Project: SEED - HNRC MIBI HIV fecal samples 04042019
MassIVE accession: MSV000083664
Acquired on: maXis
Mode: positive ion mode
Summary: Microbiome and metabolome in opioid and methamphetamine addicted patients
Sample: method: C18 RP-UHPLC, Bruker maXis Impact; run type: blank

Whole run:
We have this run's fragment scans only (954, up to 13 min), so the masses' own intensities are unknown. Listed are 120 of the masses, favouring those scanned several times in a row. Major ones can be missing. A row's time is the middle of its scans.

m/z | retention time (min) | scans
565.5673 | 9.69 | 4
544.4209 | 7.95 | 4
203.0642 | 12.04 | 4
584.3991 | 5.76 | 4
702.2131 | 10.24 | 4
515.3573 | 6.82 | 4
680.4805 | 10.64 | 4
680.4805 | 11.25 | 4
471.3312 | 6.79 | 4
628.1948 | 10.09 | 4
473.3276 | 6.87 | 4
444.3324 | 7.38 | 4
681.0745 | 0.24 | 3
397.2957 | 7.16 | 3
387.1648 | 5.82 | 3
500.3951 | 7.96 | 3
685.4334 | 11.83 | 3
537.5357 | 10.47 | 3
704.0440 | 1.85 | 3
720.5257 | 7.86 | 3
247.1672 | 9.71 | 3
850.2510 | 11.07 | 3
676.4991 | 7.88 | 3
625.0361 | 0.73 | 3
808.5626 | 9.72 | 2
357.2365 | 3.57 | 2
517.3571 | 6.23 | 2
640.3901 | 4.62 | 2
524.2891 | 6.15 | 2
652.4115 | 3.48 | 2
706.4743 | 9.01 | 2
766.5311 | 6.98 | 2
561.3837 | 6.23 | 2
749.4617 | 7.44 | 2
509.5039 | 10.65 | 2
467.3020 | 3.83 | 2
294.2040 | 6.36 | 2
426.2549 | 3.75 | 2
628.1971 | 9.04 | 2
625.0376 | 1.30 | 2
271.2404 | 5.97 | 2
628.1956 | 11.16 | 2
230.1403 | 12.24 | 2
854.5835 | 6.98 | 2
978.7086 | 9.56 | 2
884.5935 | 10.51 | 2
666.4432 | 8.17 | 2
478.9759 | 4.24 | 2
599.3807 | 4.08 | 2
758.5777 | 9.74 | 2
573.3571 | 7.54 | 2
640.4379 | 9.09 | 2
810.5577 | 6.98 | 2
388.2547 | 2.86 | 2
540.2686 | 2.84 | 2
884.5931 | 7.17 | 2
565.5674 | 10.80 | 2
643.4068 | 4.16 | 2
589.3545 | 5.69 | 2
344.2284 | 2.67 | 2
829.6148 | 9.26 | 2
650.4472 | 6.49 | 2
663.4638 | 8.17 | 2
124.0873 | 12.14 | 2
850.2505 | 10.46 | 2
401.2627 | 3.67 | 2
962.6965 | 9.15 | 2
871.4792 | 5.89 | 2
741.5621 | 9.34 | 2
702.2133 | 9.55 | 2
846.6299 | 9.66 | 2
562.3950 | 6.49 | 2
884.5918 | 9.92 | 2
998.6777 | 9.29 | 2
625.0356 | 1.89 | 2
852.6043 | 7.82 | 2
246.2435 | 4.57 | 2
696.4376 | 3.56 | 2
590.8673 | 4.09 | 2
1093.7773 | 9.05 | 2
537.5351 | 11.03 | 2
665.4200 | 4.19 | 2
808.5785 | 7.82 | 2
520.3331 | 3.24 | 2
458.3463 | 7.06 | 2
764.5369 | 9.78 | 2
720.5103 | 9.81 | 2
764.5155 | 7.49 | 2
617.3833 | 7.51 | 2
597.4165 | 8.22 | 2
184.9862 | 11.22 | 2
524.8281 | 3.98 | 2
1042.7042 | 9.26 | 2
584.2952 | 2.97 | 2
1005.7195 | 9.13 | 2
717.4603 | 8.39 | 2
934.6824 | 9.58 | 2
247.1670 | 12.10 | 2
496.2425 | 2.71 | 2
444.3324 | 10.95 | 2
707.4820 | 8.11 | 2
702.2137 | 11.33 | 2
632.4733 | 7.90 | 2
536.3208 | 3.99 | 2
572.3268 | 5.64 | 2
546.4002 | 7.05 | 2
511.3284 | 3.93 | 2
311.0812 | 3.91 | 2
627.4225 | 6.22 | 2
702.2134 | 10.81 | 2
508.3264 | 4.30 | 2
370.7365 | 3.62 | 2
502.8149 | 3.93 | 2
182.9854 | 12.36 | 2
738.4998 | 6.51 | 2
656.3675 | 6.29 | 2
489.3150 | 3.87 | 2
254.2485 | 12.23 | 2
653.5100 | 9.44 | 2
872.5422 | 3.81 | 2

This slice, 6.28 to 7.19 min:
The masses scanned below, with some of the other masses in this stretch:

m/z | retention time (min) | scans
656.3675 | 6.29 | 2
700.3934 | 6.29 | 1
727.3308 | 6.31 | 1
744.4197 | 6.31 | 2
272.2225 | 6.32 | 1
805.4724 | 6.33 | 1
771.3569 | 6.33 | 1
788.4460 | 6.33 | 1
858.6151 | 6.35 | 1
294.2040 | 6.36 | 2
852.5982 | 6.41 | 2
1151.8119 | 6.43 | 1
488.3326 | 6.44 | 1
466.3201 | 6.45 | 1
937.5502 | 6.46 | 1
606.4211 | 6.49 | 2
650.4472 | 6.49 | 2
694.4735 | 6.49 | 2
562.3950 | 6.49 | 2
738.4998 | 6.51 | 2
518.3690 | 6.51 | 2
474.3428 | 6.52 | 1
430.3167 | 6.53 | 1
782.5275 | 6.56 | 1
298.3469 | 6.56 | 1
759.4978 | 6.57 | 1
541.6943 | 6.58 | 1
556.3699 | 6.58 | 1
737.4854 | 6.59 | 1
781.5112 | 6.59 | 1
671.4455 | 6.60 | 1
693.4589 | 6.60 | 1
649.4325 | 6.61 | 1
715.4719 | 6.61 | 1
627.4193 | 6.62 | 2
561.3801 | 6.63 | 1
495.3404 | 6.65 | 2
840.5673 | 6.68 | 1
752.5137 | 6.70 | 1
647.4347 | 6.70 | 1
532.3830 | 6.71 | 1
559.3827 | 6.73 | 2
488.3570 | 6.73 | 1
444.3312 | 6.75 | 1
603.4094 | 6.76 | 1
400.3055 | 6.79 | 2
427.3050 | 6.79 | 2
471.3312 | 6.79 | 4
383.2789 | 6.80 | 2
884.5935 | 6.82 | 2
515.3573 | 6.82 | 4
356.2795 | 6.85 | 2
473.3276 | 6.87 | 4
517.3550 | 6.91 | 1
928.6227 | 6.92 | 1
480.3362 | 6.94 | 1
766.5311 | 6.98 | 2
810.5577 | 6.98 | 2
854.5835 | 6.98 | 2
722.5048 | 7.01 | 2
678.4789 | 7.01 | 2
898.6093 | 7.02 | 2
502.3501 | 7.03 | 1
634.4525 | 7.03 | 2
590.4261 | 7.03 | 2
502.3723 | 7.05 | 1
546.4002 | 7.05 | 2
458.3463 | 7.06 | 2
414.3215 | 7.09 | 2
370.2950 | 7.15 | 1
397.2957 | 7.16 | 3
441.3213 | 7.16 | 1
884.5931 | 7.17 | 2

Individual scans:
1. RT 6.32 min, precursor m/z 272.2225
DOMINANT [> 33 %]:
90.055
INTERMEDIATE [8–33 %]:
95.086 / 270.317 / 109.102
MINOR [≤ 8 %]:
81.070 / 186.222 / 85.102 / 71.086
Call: Level 2: C15H29NO3 | [M+H]+ | CCCCCCCCCCCC(=O)NC(C)C(=O)O Ambiguous: N-Dodecanoyl-N-methylglycine fits too.
Peak formulas, by exact mass:
m/z 71.086 C5H11+
m/z 81.070 C6H9+ (C9H21NO3 lost)
m/z 85.102 C6H13+ (C9H17NO3 lost)
m/z 90.055 C3H8NO2+ (C12H22O lost)
m/z 95.086 C7H11+ (C8H19NO3 lost)
m/z 109.102 C8H13+ (C7H17NO3 lost)

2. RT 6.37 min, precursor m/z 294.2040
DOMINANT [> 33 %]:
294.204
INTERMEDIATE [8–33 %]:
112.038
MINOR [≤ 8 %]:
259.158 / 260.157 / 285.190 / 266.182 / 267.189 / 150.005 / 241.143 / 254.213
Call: Elutes with scan 1, and the two masses fit one molecule, C15H29NO3, as [M+H]+ there and [M+Na]+ here. Without that clue: [M+Na]+ of C15H29NO3; probably N-Dodecanoyl-N-methylglycine, CCCCCCCCCCCC(=O)N(C)CC(=O)O or a near isomer. (p = 0.79).
Peak formulas, by exact mass:
m/z 112.038 C3H7NNaO2+ (C12H22O lost)
m/z 254.213 C15H28NO2+ (HNaO lost)
m/z 294.204 C15H29NNaO3+ precursor

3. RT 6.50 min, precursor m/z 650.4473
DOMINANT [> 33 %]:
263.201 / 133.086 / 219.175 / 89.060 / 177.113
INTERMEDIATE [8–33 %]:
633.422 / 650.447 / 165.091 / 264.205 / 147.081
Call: [M+NH4]+ of C33H60O11; a weak lead is CCCCCCCCOc1ccc(COCCOCCOCCOCCOCCOCCOCCOCCOCCO)cc1 or something close to it. (p = 0.51). Likely class: Benzene and substituted derivatives.
Peak formulas, by exact mass:
m/z 89.060 C4H9O2+
m/z 219.175 C15H23O+
m/z 263.201 C17H27O2+
m/z 633.422 C33H61O11+ (NH3 lost)
m/z 650.447 C33H64NO11+ precursor

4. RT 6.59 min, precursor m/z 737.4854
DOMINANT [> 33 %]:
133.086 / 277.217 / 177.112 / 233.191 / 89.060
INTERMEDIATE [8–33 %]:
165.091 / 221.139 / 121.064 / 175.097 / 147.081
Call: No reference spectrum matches. No confident formula. By mass alone: 89.060 C4H9O2+. Often a marker: 89.060 (polyethylene glycol unit); isomers are possible.

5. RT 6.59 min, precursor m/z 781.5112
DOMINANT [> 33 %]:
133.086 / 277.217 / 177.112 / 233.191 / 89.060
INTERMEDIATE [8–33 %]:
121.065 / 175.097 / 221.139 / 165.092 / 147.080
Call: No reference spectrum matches. No confident formula. By mass alone: 89.060 C4H9O2+. Often a marker: 89.060 (polyethylene glycol unit); isomers are possible.

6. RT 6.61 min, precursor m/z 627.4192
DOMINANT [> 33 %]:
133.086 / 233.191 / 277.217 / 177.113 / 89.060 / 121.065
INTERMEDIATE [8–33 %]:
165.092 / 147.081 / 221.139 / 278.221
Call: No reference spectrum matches. No confident formula. By mass alone: 89.060 C4H9O2+. Often a marker: 89.060 (polyethylene glycol unit); isomers are possible.

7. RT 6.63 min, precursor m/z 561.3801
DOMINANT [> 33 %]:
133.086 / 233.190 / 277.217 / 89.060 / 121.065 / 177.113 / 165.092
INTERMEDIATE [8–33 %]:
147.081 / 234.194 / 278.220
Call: Likely formula C33H52O7 ([M+H]+, ion C33H53O7+). (p = 0.74).
Peak formulas, by exact mass:
m/z 121.065 C8H9O+
m/z 233.190 C16H25O+
m/z 277.217 C18H29O2+

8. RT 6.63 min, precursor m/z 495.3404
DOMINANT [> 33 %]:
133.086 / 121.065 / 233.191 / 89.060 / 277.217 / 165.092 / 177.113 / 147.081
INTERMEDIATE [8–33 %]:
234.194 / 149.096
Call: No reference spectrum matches. No confident formula. By mass alone: 89.060 C4H9O2+. Often a marker: 89.060 (polyethylene glycol unit); isomers are possible.

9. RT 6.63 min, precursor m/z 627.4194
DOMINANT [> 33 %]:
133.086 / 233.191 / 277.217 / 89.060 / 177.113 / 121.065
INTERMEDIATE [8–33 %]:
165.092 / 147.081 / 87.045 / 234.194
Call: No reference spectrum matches. No confident formula. By mass alone: 89.060 C4H9O2+, 87.045 C4H7O2+. Often a marker: 89.060 (polyethylene glycol unit); isomers are possible.

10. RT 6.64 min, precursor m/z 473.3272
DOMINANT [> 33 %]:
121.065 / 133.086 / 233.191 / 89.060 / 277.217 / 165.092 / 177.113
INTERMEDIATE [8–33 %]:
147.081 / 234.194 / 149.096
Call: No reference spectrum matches. No confident formula. By mass alone: 89.060 C4H9O2+. Often a marker: 89.060 (polyethylene glycol unit); isomers are possible.

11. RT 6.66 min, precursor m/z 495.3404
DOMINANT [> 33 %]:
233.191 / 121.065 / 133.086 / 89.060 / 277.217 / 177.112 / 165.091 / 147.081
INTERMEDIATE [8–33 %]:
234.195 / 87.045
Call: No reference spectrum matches. No confident formula. By mass alone: 89.060 C4H9O2+, 87.045 C4H7O2+. Often a marker: 89.060 (polyethylene glycol unit); isomers are possible.

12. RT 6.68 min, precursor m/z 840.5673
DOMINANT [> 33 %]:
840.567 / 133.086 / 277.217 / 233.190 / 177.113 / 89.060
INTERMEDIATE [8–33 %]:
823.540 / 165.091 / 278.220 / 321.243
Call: [M+NH4]+ of C42H78O15; a weak lead is Triton X-100.14, CC(C)(C)CC(C)(C)c1ccc(OCCOCCOCCOCCOCCOCCOCCOCCOCCOCCOCCOCCOCCOCCO)cc1 or something close to it. (p = 0.50).
Chance of each structure for C42H78O15 [M+NH4]+:
Triton X-100.14, CC(C)(C)CC(C)(C)c1ccc(OCCOCCOCCOCCOCCOCCOCCOCCOCCOCCOCCOCCOCCOCCO)cc1 0.20
CCCCCCCCc1ccc(OCCOCCOCCOCCOCCOCCOCCOCCOCCOCCOCCOCCOCCOCCO)cc1 0.11
not listed 0.69
Peak formulas, by exact mass:
m/z 89.060 C4H9O2+
m/z 233.190 C16H25O+
m/z 277.217 C18H29O2+
m/z 321.243 C20H33O3+
m/z 823.540 C42H79O15+ (NH3 lost)
m/z 840.567 C42H82NO15+ precursor

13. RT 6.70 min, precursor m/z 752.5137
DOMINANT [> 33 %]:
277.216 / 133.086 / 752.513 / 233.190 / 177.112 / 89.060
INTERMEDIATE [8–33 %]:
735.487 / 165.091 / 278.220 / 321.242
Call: [M+NH4]+ of C38H70O13; a weak lead is CC(C)(C)CC(C)(C)c1ccc(OCCOCCOCCOCCOCCOCCOCCOCCOCCOCCOCCOCCO)cc1 or something close to it. (p = 0.52).
Chance of each structure for C38H70O13 [M+NH4]+:
CC(C)(C)CC(C)(C)c1ccc(OCCOCCOCCOCCOCCOCCOCCOCCOCCOCCOCCOCCO)cc1 0.30
CCCCCCCCc1ccc(OCCOCCOCCOCCOCCOCCOCCOCCOCCOCCOCCOCCO)cc1 0.12
not listed 0.58
Peak formulas, by exact mass:
m/z 89.060 C4H9O2+
m/z 233.190 C16H25O+
m/z 277.216 C18H29O2+
m/z 321.242 C20H33O3+
m/z 735.487 C38H71O13+ (NH3 lost)
m/z 752.513 C38H74NO13+ precursor

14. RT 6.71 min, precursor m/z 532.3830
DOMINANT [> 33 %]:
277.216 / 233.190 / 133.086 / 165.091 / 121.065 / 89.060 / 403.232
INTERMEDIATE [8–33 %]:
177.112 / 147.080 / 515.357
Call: [M+NH4]+ of C28H50O8, probably CC(C)(C)CC(C)(C)c1ccc(OCCOCCOCCOCCOCCOCCOCCO)cc1. (p = 0.76). Likely class: Benzene and substituted derivatives.
Chance of each structure for C28H50O8 [M+NH4]+:
CC(C)(C)CC(C)(C)c1ccc(OCCOCCOCCOCCOCCOCCOCCO)cc1 0.76
not listed 0.24
Peak formulas, by exact mass:
m/z 121.065 C8H9O+
m/z 233.190 C16H25O+ from *CCOc1ccc(C(C)(C)CC(C)(C)C)cc1
m/z 277.216 C18H29O2+ from *CCOCCOc1ccc(C(C)(C)CC(C)(C)C)cc1
m/z 403.232 C20H35O8+ from *c1ccc(OCCOCCOCCOCCOCCOCCOCCO)cc1
m/z 515.357 C28H51O8+ (NH3 lost)

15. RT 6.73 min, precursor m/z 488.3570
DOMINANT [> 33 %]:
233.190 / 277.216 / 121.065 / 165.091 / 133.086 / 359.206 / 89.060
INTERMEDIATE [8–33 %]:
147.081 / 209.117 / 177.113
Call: [M+NH4]+ of C26H46O7; a weak lead is CC(C)(C)CC(C)(C)c1ccc(OCCOCCOCCOCCOCCOCCO)cc1 or something close to it. (p = 0.52). Likely class: Benzene and substituted derivatives.
Chance of each structure for C26H46O7 [M+NH4]+:
CC(C)(C)CC(C)(C)c1ccc(OCCOCCOCCOCCOCCOCCO)cc1 0.40
not listed 0.60
Peak formulas, by exact mass:
m/z 121.065 C8H9O+
m/z 209.117 C12H17O3+
m/z 233.190 C16H25O+
m/z 359.206 C18H31O7+ (C8H19N lost)

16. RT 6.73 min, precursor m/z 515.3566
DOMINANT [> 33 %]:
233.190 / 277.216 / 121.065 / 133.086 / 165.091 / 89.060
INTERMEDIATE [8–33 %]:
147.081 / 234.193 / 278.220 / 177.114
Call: Tentatively CC(C)(C)CC(C)(C)c1ccc(OCCOCCOCCOCCOCCOCCOCCO)cc1 (C28H50O8, [M+H]+). (p = 0.65). Likely class: Benzene and substituted derivatives.
Chance of each structure for C28H50O8 [M+H]+:
CC(C)(C)CC(C)(C)c1ccc(OCCOCCOCCOCCOCCOCCOCCO)cc1 0.65
CCCCCCCCc1ccc(OCCOCCOCCOCCOCCOCCOCCO)cc1 0.03
not listed 0.32
Peak formulas, by exact mass:
m/z 121.065 C8H9O+
m/z 233.190 C16H25O+
m/z 277.216 C18H29O2+

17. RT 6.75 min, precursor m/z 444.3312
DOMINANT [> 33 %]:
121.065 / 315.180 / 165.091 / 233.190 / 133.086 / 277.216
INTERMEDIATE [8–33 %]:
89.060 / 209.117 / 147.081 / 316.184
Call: Tentatively CC(C)(C)CC(C)(C)c1ccc(OCCOCCOCCOCCOCCO)cc1 (C24H42O6, [M+NH4]+). (p = 0.69). Likely class: Benzene and substituted derivatives.
Chance of each structure for C24H42O6 [M+NH4]+:
CC(C)(C)CC(C)(C)c1ccc(OCCOCCOCCOCCOCCO)cc1 0.69
CCCCCC(C)(C)c1ccc(OCCOCCOCCOCCOCCO)cc1 0.04
not listed 0.27
Peak formulas, by exact mass:
m/z 121.065 C8H9O+
m/z 209.117 C12H17O3+
m/z 233.190 C16H25O+
m/z 315.180 C16H27O6+ (C8H19N lost)

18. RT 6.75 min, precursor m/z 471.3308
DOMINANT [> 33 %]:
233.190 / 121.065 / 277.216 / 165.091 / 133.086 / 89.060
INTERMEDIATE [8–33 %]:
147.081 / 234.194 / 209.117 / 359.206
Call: Tentatively CC(C)(C)CC(C)(C)c1ccc(OCCOCCOCCOCCOCCOCCO)cc1 (C26H46O7, [M+H]+). (p = 0.65). Likely class: Benzene and substituted derivatives.
Chance of each structure for C26H46O7 [M+H]+:
CC(C)(C)CC(C)(C)c1ccc(OCCOCCOCCOCCOCCOCCO)cc1 0.65
not listed 0.35
Peak formulas, by exact mass:
m/z 121.065 C8H9O+
m/z 209.117 C12H17O3+
m/z 233.190 C16H25O+
m/z 277.216 C18H29O2+ (C8H18O5 lost)
m/z 359.206 C18H31O7+ (C8H16 lost)

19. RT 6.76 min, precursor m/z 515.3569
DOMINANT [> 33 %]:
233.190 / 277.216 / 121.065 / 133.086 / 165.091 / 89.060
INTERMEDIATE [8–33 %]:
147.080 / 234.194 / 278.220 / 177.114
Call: Tentatively CC(C)(C)CC(C)(C)c1ccc(OCCOCCOCCOCCOCCOCCOCCO)cc1 (C28H50O8, [M+H]+). (p = 0.65). Likely class: Benzene and substituted derivatives.
Chance of each structure for C28H50O8 [M+H]+:
CC(C)(C)CC(C)(C)c1ccc(OCCOCCOCCOCCOCCOCCOCCO)cc1 0.65
CCCCCCCCc1ccc(OCCOCCOCCOCCOCCOCCOCCO)cc1 0.03
not listed 0.32
Peak formulas, by exact mass:
m/z 121.065 C8H9O+
m/z 233.190 C16H25O+
m/z 277.216 C18H29O2+

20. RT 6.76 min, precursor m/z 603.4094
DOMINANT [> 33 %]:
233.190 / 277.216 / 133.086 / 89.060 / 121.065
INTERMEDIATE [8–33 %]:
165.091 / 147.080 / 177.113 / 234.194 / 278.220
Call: Tentatively Igepal CA, CC(C)(C)CC(C)(C)c1ccc(OCCOCCOCCOCCOCCOCCOCCOCCOCCO)cc1 (C32H58O10, [M+H]+). (p = 0.55). Likely class: Benzene and substituted derivatives.
Chance of each structure for C32H58O10 [M+H]+:
Igepal CA, CC(C)(C)CC(C)(C)c1ccc(OCCOCCOCCOCCOCCOCCOCCOCCOCCO)cc1 0.55
not listed 0.45
Peak formulas, by exact mass:
m/z 89.060 C4H9O2+
m/z 121.065 C8H9O+
m/z 233.190 C16H25O+
m/z 277.216 C18H29O2+

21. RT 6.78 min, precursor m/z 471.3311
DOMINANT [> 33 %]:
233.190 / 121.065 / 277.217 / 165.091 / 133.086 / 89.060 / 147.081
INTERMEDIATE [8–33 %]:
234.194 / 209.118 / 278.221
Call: Tentatively CC(C)(C)CC(C)(C)c1ccc(OCCOCCOCCOCCOCCOCCO)cc1 (C26H46O7, [M+H]+). (p = 0.64). Likely class: Benzene and substituted derivatives.
Chance of each structure for C26H46O7 [M+H]+:
CC(C)(C)CC(C)(C)c1ccc(OCCOCCOCCOCCOCCOCCO)cc1 0.64
not listed 0.36
Peak formulas, by exact mass:
m/z 121.065 C8H9O+
m/z 209.118 C12H17O3+
m/z 233.190 C16H25O+
m/z 277.217 C18H29O2+ (C8H18O5 lost)

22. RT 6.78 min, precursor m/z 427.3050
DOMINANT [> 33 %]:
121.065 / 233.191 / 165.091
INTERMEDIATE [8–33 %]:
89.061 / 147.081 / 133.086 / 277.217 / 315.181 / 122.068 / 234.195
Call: Elutes with scan 17, and the two masses fit one molecule, C24H42O6, as [M+NH4]+ there and [M+H]+ here. [M+H]+ of C24H42O6, probably CC(C)(C)CC(C)(C)c1ccc(OCCOCCOCCOCCOCCO)cc1. (p = 0.72). Likely class: Benzene and substituted derivatives.
Chance of each structure for C24H42O6 [M+H]+:
CC(C)(C)CC(C)(C)c1ccc(OCCOCCOCCOCCOCCO)cc1 0.72
CCCCCC(C)(C)c1ccc(OCCOCCOCCOCCOCCO)cc1 0.03
not listed 0.25
Peak formulas, by exact mass:
m/z 121.065 C8H9O+
m/z 233.191 C16H25O+ from *CCOc1ccc(C(C)(C)CC(C)(C)C)cc1
m/z 277.217 C18H29O2+ from *CCOCCOc1ccc(C(C)(C)CC(C)(C)C)cc1
m/z 315.181 C16H27O6+ from *c1ccc(OCCOCCOCCOCCOCCO)cc1

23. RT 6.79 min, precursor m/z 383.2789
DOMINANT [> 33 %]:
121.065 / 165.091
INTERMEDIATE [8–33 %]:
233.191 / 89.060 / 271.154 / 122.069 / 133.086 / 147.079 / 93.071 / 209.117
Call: Tentatively Triton X-45(n=4), CC(C)(C)CC(C)(C)c1ccc(OCCOCCOCCOCCO)cc1 (C22H38O5, [M+H]+). (p = 0.69).
Chance of each structure for C22H38O5 [M+H]+:
Triton X-45(n=4), CC(C)(C)CC(C)(C)c1ccc(OCCOCCOCCOCCO)cc1 0.69
not listed 0.31
Peak formulas, by exact mass:
m/z 93.071 C7H9+
m/z 121.065 C8H9O+
m/z 209.117 C12H17O3+ (C10H22O2 lost)
m/z 233.191 C16H25O+ (C6H14O4 lost)
m/z 271.154 C14H23O5+ (C8H16 lost)

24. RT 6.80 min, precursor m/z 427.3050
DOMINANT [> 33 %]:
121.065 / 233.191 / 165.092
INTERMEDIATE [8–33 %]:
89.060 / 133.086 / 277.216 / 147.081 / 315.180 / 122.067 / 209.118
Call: Comes out with scan 17, and together they fit one molecule, C24H42O6, as [M+NH4]+ there and [M+H]+ here. [M+H]+ of C24H42O6, probably CC(C)(C)CC(C)(C)c1ccc(OCCOCCOCCOCCOCCO)cc1. (p = 0.72). Likely class: Benzene and substituted derivatives.
Chance of each structure for C24H42O6 [M+H]+:
CC(C)(C)CC(C)(C)c1ccc(OCCOCCOCCOCCOCCO)cc1 0.72
CCCCCC(C)(C)c1ccc(OCCOCCOCCOCCOCCO)cc1 0.03
not listed 0.25
Peak formulas, by exact mass:
m/z 121.065 C8H9O+
m/z 209.118 C12H17O3+
m/z 233.191 C16H25O+ from *CCOc1ccc(C(C)(C)CC(C)(C)C)cc1
m/z 277.216 C18H29O2+ from *CCOCCOc1ccc(C(C)(C)CC(C)(C)C)cc1
m/z 315.180 C16H27O6+ from *c1ccc(OCCOCCOCCOCCOCCO)cc1

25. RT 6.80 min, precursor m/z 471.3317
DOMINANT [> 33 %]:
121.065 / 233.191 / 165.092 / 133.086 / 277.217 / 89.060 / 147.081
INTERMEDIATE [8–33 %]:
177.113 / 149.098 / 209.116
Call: Tentatively CC(C)(C)CC(C)(C)c1ccc(OCCOCCOCCOCCOCCOCCO)cc1 (C26H46O7, [M+H]+). (p = 0.64). Likely class: Benzene and substituted derivatives.
Chance of each structure for C26H46O7 [M+H]+:
CC(C)(C)CC(C)(C)c1ccc(OCCOCCOCCOCCOCCOCCO)cc1 0.64
not listed 0.36
Peak formulas, by exact mass:
m/z 121.065 C8H9O+
m/z 209.116 C12H17O3+
m/z 233.191 C16H25O+
m/z 277.217 C18H29O2+ (C8H18O5 lost)

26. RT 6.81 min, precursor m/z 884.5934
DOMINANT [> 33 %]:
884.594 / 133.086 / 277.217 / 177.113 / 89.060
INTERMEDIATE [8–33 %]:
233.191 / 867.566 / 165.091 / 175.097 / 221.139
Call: Best ion formula, uncertain: C44H86NO16+. (p = 0.72).
Chance of each structure for C44H82O16 [M+NH4]+:
CC(C)(C)CC(C)(C)c1ccc(OCCOCCOCCOCCOCCOCCOCCOCCOCCOCCOCCOCCOCCOCCOCCO)cc1 0.26
CCCCCCCCc1ccc(OCCOCCOCCOCCOCCOCCOCCOCCOCCOCCOCCOCCOCCOCCOCCO)cc1 0.12
not listed 0.62
Peak formulas, by exact mass:
m/z 89.060 C4H9O2+
m/z 233.191 C16H25O+
m/z 277.217 C18H29O2+
m/z 867.566 C44H83O16+ (NH3 lost)
m/z 884.594 C44H86NO16+ precursor

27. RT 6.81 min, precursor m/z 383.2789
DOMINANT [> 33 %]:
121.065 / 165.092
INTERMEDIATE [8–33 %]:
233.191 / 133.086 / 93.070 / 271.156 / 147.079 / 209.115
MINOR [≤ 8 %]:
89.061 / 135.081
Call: Tentatively Triton X-45(n=4), CC(C)(C)CC(C)(C)c1ccc(OCCOCCOCCOCCO)cc1 (C22H38O5, [M+H]+). (p = 0.68).
Chance of each structure for C22H38O5 [M+H]+:
Triton X-45(n=4), CC(C)(C)CC(C)(C)c1ccc(OCCOCCOCCOCCO)cc1 0.68
not listed 0.32
Peak formulas, by exact mass:
m/z 93.070 C7H9+
m/z 121.065 C8H9O+
m/z 135.081 C9H11O+
m/z 233.191 C16H25O+ (C6H14O4 lost)
m/z 271.156 C14H23O5+ (C8H16 lost)

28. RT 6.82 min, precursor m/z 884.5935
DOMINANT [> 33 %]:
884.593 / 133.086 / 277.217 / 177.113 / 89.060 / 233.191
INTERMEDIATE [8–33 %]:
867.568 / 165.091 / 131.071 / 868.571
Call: Best ion formula, uncertain: C44H86NO16+. (p = 0.72).
Chance of each structure for C44H82O16 [M+NH4]+:
CC(C)(C)CC(C)(C)c1ccc(OCCOCCOCCOCCOCCOCCOCCOCCOCCOCCOCCOCCOCCOCCOCCO)cc1 0.26
CCCCCCCCc1ccc(OCCOCCOCCOCCOCCOCCOCCOCCOCCOCCOCCOCCOCCOCCOCCO)cc1 0.12
not listed 0.62
Peak formulas, by exact mass:
m/z 89.060 C4H9O2+
m/z 233.191 C16H25O+
m/z 277.217 C18H29O2+
m/z 867.568 C44H83O16+ (NH3 lost)
m/z 884.593 C44H86NO16+ precursor

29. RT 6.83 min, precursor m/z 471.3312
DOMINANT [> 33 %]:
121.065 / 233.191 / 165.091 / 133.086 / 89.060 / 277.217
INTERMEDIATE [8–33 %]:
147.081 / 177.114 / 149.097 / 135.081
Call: Tentatively CC(C)(C)CC(C)(C)c1ccc(OCCOCCOCCOCCOCCOCCO)cc1 (C26H46O7, [M+H]+). (p = 0.64). Likely class: Benzene and substituted derivatives.
Chance of each structure for C26H46O7 [M+H]+:
CC(C)(C)CC(C)(C)c1ccc(OCCOCCOCCOCCOCCOCCO)cc1 0.64
not listed 0.36
Peak formulas, by exact mass:
m/z 121.065 C8H9O+
m/z 135.081 C9H11O+
m/z 149.097 C10H13O+
m/z 233.191 C16H25O+
m/z 277.217 C18H29O2+ (C8H18O5 lost)

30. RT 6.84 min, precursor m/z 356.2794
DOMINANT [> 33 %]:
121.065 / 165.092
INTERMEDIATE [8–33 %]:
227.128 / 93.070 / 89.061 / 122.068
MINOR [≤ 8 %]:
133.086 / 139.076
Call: Tentatively CC(C)(C)CC(C)(C)c1ccc(OCCOCCOCCO)cc1 (C20H34O4, [M+NH4]+). (p = 0.69).
Chance of each structure for C20H34O4 [M+NH4]+:
CC(C)(C)CC(C)(C)c1ccc(OCCOCCOCCO)cc1 0.69
not listed 0.31
Peak formulas, by exact mass:
m/z 93.070 C7H9+
m/z 121.065 C8H9O+
m/z 139.076 C8H11O2+
m/z 227.128 C12H19O4+ (C8H19N lost)

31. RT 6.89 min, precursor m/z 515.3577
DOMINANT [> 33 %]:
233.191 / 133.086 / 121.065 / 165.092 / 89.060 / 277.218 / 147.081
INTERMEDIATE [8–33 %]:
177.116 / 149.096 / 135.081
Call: Tentatively CC(C)(C)CC(C)(C)c1ccc(OCCOCCOCCOCCOCCOCCOCCO)cc1 (C28H50O8, [M+H]+). (p = 0.64). Likely class: Benzene and substituted derivatives.
Chance of each structure for C28H50O8 [M+H]+:
CC(C)(C)CC(C)(C)c1ccc(OCCOCCOCCOCCOCCOCCOCCO)cc1 0.64
CCCCCCCCc1ccc(OCCOCCOCCOCCOCCOCCOCCO)cc1 0.03
not listed 0.33
Peak formulas, by exact mass:
m/z 121.065 C8H9O+
m/z 135.081 C9H11O+
m/z 149.096 C10H13O+
m/z 233.191 C16H25O+
m/z 277.218 C18H29O2+

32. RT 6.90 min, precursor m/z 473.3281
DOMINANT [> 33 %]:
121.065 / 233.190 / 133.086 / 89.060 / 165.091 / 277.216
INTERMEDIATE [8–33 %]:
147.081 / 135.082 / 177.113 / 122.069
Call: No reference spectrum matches. No confident formula. By mass alone: 135.082 C9H11O+, 89.060 C4H9O2+. Often a marker: 89.060 (polyethylene glycol unit); isomers are possible.

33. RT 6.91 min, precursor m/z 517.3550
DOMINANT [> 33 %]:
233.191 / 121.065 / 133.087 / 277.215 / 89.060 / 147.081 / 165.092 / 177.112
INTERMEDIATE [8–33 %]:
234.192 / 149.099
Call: Best ion formula, uncertain: C28H51O8+. The selected precursor is its M+2 isotope peak. (p = 0.65)

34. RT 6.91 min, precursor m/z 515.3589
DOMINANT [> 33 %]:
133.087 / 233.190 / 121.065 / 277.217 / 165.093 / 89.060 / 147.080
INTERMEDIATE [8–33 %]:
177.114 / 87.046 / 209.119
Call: Tentatively CC(C)(C)CC(C)(C)c1ccc(OCCOCCOCCOCCOCCOCCOCCO)cc1 (C28H50O8, [M+H]+). (p = 0.64). Likely class: Benzene and substituted derivatives.
Chance of each structure for C28H50O8 [M+H]+:
CC(C)(C)CC(C)(C)c1ccc(OCCOCCOCCOCCOCCOCCOCCO)cc1 0.64
CCCCCCCCc1ccc(OCCOCCOCCOCCOCCOCCOCCO)cc1 0.03
not listed 0.33
Peak formulas, by exact mass:
m/z 87.046 C4H7O2+
m/z 121.065 C8H9O+
m/z 209.119 C12H17O3+
m/z 233.190 C16H25O+
m/z 277.217 C18H29O2+

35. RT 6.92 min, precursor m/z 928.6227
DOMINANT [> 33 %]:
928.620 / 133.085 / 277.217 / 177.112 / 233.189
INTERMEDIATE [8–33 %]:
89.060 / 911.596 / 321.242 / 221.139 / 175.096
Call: Likely formula C46H86O17 ([M+NH4]+, ion C46H90NO17+). (p = 0.72).
Chance of each structure for C46H86O17 [M+NH4]+:
CC(C)(C)CC(C)(C)c1ccc(OCCOCCOCCOCCOCCOCCOCCOCCOCCOCCOCCOCCOCCOCCOCCOCCO)cc1 0.27
CCCCCCCCc1ccc(OCCOCCOCCOCCOCCOCCOCCOCCOCCOCCOCCOCCOCCOCCOCCOCCO)cc1 0.13
not listed 0.60
Peak formulas, by exact mass:
m/z 89.060 C4H9O2+
m/z 233.189 C16H25O+
m/z 277.217 C18H29O2+
m/z 321.242 C20H33O3+
m/z 911.596 C46H87O17+ (NH3 lost)
m/z 928.620 C46H90NO17+ precursor

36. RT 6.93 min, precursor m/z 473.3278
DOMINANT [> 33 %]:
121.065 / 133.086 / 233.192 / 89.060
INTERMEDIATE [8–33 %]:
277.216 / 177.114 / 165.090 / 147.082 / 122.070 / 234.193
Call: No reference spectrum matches. No confident formula. By mass alone: 89.060 C4H9O2+. Often a marker: 89.060 (polyethylene glycol unit); isomers are possible.

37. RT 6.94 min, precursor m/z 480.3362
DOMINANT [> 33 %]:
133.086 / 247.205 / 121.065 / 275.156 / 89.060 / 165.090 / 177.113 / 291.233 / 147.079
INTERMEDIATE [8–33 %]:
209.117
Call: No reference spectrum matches. No confident formula. By mass alone: 89.060 C4H9O2+. Often a marker: 89.060 (polyethylene glycol unit); isomers are possible.

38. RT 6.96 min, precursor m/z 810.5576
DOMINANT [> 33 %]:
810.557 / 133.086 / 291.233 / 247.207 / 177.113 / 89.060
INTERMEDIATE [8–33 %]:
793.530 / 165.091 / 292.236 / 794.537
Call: [M+NH4]+ of C41H76O14; a weak lead is CCCCCCCCCc1ccc(OCCOCCOCCOCCOCCOCCOCCOCCOCCOCCOCCOCCOCCO)cc1 or something close to it. (p = 0.52). Likely class: Phenol ethers.
Chance of each structure for C41H76O14 [M+NH4]+:
CCCCCCCCCc1ccc(OCCOCCOCCOCCOCCOCCOCCOCCOCCOCCOCCOCCOCCO)cc1 0.38
CCC(C)CCC(CC)c1ccc(OCCOCCOCCOCCOCCOCCOCCOCCOCCOCCOCCOCCOCCO)cc1 0.06
CCCCCCC(C)(C)c1ccc(OCCOCCOCCOCCOCCOCCOCCOCCOCCOCCOCCOCCOCCO)cc1 0.05
CCCCCC(C)(CC)c1ccc(OCCOCCOCCOCCOCCOCCOCCOCCOCCOCCOCCOCCOCCO)cc1 0.04
not listed 0.47
Peak formulas, by exact mass:
m/z 89.060 C4H9O2+
m/z 247.207 C17H27O+
m/z 291.233 C19H31O2+
m/z 793.530 C41H77O14+ (NH3 lost)
m/z 810.557 C41H80NO14+ precursor

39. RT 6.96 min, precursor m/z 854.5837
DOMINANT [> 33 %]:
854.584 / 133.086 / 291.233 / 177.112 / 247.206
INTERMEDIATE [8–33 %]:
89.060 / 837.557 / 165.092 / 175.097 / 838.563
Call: [M+NH4]+ of C43H80O15; a weak lead is CCCCCCCCCc1ccc(OCCOCCOCCOCCOCCOCCOCCOCCOCCOCCOCCOCCOCCOCCO)cc1 or something close to it. (p = 0.51).
Chance of each structure for C43H80O15 [M+NH4]+:
CCCCCCCCCc1ccc(OCCOCCOCCOCCOCCOCCOCCOCCOCCOCCOCCOCCOCCOCCO)cc1 0.41
CCCCCCC(C)(C)c1ccc(OCCOCCOCCOCCOCCOCCOCCOCCOCCOCCOCCOCCOCCOCCO)cc1 0.19
not listed 0.40
Peak formulas, by exact mass:
m/z 89.060 C4H9O2+
m/z 247.206 C17H27O+
m/z 291.233 C19H31O2+
m/z 837.557 C43H81O15+ (NH3 lost)
m/z 854.584 C43H84NO15+ precursor

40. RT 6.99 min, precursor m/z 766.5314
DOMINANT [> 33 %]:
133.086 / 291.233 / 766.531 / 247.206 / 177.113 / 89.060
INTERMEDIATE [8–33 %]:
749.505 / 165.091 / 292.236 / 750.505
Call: [M+NH4]+ of C39H72O13; a weak lead is CCCCCCCCCc1ccc(OCCOCCOCCOCCOCCOCCOCCOCCOCCOCCOCCOCCO)cc1 or something close to it. (p = 0.52). Likely class: Phenol ethers.
Chance of each structure for C39H72O13 [M+NH4]+:
CCCCCCCCCc1ccc(OCCOCCOCCOCCOCCOCCOCCOCCOCCOCCOCCOCCO)cc1 0.36
CCC(C)CCC(CC)c1ccc(OCCOCCOCCOCCOCCOCCOCCOCCOCCOCCOCCOCCO)cc1 0.04
CCCCCCC(C)(C)c1ccc(OCCOCCOCCOCCOCCOCCOCCOCCOCCOCCOCCOCCO)cc1 0.03
not listed 0.57
Peak formulas, by exact mass:
m/z 89.060 C4H9O2+
m/z 247.206 C17H27O+
m/z 291.233 C19H31O2+
m/z 749.505 C39H73O13+ (NH3 lost)
m/z 750.505 C38H72NO13+ (CH4 lost)
m/z 766.531 C39H76NO13+ precursor

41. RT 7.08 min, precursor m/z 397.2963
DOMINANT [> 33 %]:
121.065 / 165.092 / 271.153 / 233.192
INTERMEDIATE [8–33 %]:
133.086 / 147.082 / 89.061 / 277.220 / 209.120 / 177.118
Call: Likely formula C23H40O5 ([M+H]+, ion C23H41O5+). (p = 0.95).
Chance of each structure for C23H40O5 [M+H]+:
CCCCCCC(C)(C)c1ccc(OCCOCCOCCOCCO)cc1 0.25
nonoxynol 4, CCCCCCCCCc1ccc(OCCOCCOCCOCCO)cc1 0.19
not listed 0.56
Peak formulas, by exact mass:
m/z 121.065 C8H9O+
m/z 233.192 C16H25O+ (C7H16O4 lost)
m/z 271.153 C14H23O5+ (C9H18 lost)

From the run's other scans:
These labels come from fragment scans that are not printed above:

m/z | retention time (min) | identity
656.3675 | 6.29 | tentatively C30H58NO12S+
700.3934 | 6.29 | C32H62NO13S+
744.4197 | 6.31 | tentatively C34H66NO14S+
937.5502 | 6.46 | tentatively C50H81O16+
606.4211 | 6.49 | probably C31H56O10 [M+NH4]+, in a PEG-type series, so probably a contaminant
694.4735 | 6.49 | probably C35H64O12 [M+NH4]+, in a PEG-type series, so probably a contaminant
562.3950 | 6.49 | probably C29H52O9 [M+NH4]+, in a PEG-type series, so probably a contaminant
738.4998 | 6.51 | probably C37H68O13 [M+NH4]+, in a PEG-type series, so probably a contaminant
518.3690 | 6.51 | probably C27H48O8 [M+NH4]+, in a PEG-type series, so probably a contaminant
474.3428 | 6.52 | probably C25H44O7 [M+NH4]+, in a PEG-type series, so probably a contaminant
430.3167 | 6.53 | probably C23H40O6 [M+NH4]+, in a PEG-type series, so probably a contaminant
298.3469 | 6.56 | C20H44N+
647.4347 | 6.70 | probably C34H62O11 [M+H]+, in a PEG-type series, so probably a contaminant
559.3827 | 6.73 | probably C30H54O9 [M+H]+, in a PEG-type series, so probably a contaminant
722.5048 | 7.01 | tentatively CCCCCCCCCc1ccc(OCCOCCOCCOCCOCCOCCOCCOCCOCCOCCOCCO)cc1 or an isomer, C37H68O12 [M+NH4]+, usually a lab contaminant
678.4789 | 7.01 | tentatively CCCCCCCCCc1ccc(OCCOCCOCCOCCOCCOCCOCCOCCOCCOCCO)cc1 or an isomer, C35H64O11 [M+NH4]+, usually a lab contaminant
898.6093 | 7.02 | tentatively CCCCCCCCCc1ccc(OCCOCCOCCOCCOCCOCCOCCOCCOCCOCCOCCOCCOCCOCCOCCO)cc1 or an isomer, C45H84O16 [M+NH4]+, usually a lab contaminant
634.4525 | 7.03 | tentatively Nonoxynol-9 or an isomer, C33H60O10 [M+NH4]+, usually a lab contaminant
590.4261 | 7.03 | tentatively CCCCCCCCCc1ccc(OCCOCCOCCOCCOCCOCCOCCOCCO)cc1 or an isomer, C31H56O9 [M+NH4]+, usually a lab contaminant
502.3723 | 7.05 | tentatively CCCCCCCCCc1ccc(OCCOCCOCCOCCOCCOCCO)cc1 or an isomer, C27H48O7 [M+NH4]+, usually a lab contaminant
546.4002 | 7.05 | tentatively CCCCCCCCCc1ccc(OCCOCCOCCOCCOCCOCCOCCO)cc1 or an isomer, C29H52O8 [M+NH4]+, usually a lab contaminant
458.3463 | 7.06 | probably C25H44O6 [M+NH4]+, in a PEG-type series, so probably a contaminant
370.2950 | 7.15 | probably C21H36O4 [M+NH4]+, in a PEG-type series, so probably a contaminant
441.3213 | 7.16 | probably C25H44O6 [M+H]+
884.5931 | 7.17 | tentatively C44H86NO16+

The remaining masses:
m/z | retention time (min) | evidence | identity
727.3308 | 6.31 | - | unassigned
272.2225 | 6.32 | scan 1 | putatively CCCCCCCCCCCC(=O)NC(C)C(=O)O or an isomer, C15H29NO3 [M+H]+
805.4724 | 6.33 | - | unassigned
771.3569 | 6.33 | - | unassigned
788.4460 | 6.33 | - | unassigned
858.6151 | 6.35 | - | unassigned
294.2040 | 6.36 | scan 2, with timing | likely N-Dodecanoyl-N-methylglycine or an isomer, C15H29NO3 [M+Na]+, usually a lab contaminant, though it may just be [M+Na]+ of the molecule that gives 272.2225 (putatively CCCCCCCCCCCC(=O)NC(C)C(=O)O or an isomer)
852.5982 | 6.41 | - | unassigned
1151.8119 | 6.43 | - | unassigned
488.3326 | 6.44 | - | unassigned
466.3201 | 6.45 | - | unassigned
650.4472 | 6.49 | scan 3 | tentatively CCCCCCCCOc1ccc(COCCOCCOCCOCCOCCOCCOCCOCCOCCO)cc1 or an isomer, C33H60O11 [M+NH4]+, usually a lab contaminant
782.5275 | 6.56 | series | probably an ethoxylated polymer, in a series with steps of C2H4O
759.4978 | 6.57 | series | probably an ethoxylated polymer, in a series with steps of C2H4O
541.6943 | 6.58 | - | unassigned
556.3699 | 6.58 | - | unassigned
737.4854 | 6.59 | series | probably an ethoxylated polymer, in a series with steps of C2H4O
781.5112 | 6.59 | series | probably an ethoxylated polymer, in a series with steps of C2H4O
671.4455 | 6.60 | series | probably an ethoxylated polymer, in a series with steps of C2H4O
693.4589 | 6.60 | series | probably an ethoxylated polymer, in a series with steps of C2H4O
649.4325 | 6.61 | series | probably an ethoxylated polymer, in a series with steps of C2H4O
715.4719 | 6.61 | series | probably an ethoxylated polymer, in a series with steps of C2H4O
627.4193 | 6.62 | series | probably an ethoxylated polymer, in a series with steps of C2H4O
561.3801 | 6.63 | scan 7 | probably C33H52O7 [M+H]+, in a PEG-type series, so probably a contaminant
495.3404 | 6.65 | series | probably an ethoxylated polymer, in a series with steps of C2H4O
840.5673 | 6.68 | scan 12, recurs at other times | tentatively Triton X-100.14 or an isomer, C42H78O15 [M+NH4]+, usually a lab contaminant (perhaps background, or a peak's tail)
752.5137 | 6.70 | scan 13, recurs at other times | tentatively CC(C)(C)CC(C)(C)c1ccc(OCCOCCOCCOCCOCCOCCOCCOCCOCCOCCOCCOCCO)cc1 or an isomer, C38H70O13 [M+NH4]+, usually a lab contaminant (perhaps background, or a peak's tail)
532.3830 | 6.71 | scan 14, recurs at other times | likely CC(C)(C)CC(C)(C)c1ccc(OCCOCCOCCOCCOCCOCCOCCO)cc1, C28H50O8 [M+NH4]+, usually a lab contaminant (perhaps background, or a peak's tail)
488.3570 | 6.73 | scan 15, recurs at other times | tentatively CC(C)(C)CC(C)(C)c1ccc(OCCOCCOCCOCCOCCOCCO)cc1 or an isomer, C26H46O7 [M+NH4]+, usually a lab contaminant (perhaps background, or a peak's tail)
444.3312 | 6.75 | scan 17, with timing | probably [M+NH4]+ of the molecule that gives 427.3050 (likely CC(C)(C)CC(C)(C)c1ccc(OCCOCCOCCOCCOCCO)cc1), usually a lab contaminant
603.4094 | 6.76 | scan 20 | tentatively Igepal CA, C32H58O10 [M+H]+, usually a lab contaminant
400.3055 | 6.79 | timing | probably [M+NH4]+ of the molecule that gives 383.2789 (tentatively Triton X-45(n=4)), usually a lab contaminant
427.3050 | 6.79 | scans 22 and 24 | likely CC(C)(C)CC(C)(C)c1ccc(OCCOCCOCCOCCOCCO)cc1, C24H42O6 [M+H]+, usually a lab contaminant
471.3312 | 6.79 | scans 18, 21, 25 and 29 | tentatively CC(C)(C)CC(C)(C)c1ccc(OCCOCCOCCOCCOCCOCCO)cc1, C26H46O7 [M+H]+, usually a lab contaminant
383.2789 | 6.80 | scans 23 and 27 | tentatively Triton X-45(n=4), C22H38O5 [M+H]+, usually a lab contaminant
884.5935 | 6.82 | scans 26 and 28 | tentatively C44H86NO16+
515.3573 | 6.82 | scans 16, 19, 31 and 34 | tentatively CC(C)(C)CC(C)(C)c1ccc(OCCOCCOCCOCCOCCOCCOCCO)cc1, C28H50O8 [M+H]+, usually a lab contaminant
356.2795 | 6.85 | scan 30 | tentatively CC(C)(C)CC(C)(C)c1ccc(OCCOCCOCCO)cc1, C20H34O4 [M+NH4]+, usually a lab contaminant
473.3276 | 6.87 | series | probably an ethoxylated polymer, in a series with steps of C2H4O
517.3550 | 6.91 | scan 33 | perhaps an isotope peak of C28H51O8+, in a PEG-type series, so probably a contaminant
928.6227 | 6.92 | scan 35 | probably C46H86O17 [M+NH4]+
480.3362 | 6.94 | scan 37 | unassigned
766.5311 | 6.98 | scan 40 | tentatively CCCCCCCCCc1ccc(OCCOCCOCCOCCOCCOCCOCCOCCOCCOCCOCCOCCO)cc1 or an isomer, C39H72O13 [M+NH4]+, usually a lab contaminant
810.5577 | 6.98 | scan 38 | tentatively CCCCCCCCCc1ccc(OCCOCCOCCOCCOCCOCCOCCOCCOCCOCCOCCOCCOCCO)cc1 or an isomer, C41H76O14 [M+NH4]+, usually a lab contaminant
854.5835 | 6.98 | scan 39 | tentatively CCCCCCCCCc1ccc(OCCOCCOCCOCCOCCOCCOCCOCCOCCOCCOCCOCCOCCOCCO)cc1 or an isomer, C43H80O15 [M+NH4]+, usually a lab contaminant
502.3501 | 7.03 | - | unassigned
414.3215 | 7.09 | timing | probably [M+NH4]+ of the molecule that gives 397.2957 (C23H40O5)
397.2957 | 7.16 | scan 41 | probably C23H40O5 [M+H]+

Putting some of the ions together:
- At 6.79 min, 2 masses probably come from one molecule, likely CC(C)(C)CC(C)(C)c1ccc(OCCOCCOCCOCCOCCO)cc1 (C24H42O6), usually a lab contaminant: 427.3050 [M+H]+ and 444.3312 [M+NH4]+.
- At 6.80 min, 2 masses probably come from one molecule, tentatively Triton X-45(n=4) (C22H38O5), usually a lab contaminant: 383.2789 [M+H]+ and 400.3055 [M+NH4]+.
- At 7.16 min, 2 masses probably come from one molecule, C23H40O5: 397.2957 [M+H]+ and 414.3215 [M+NH4]+.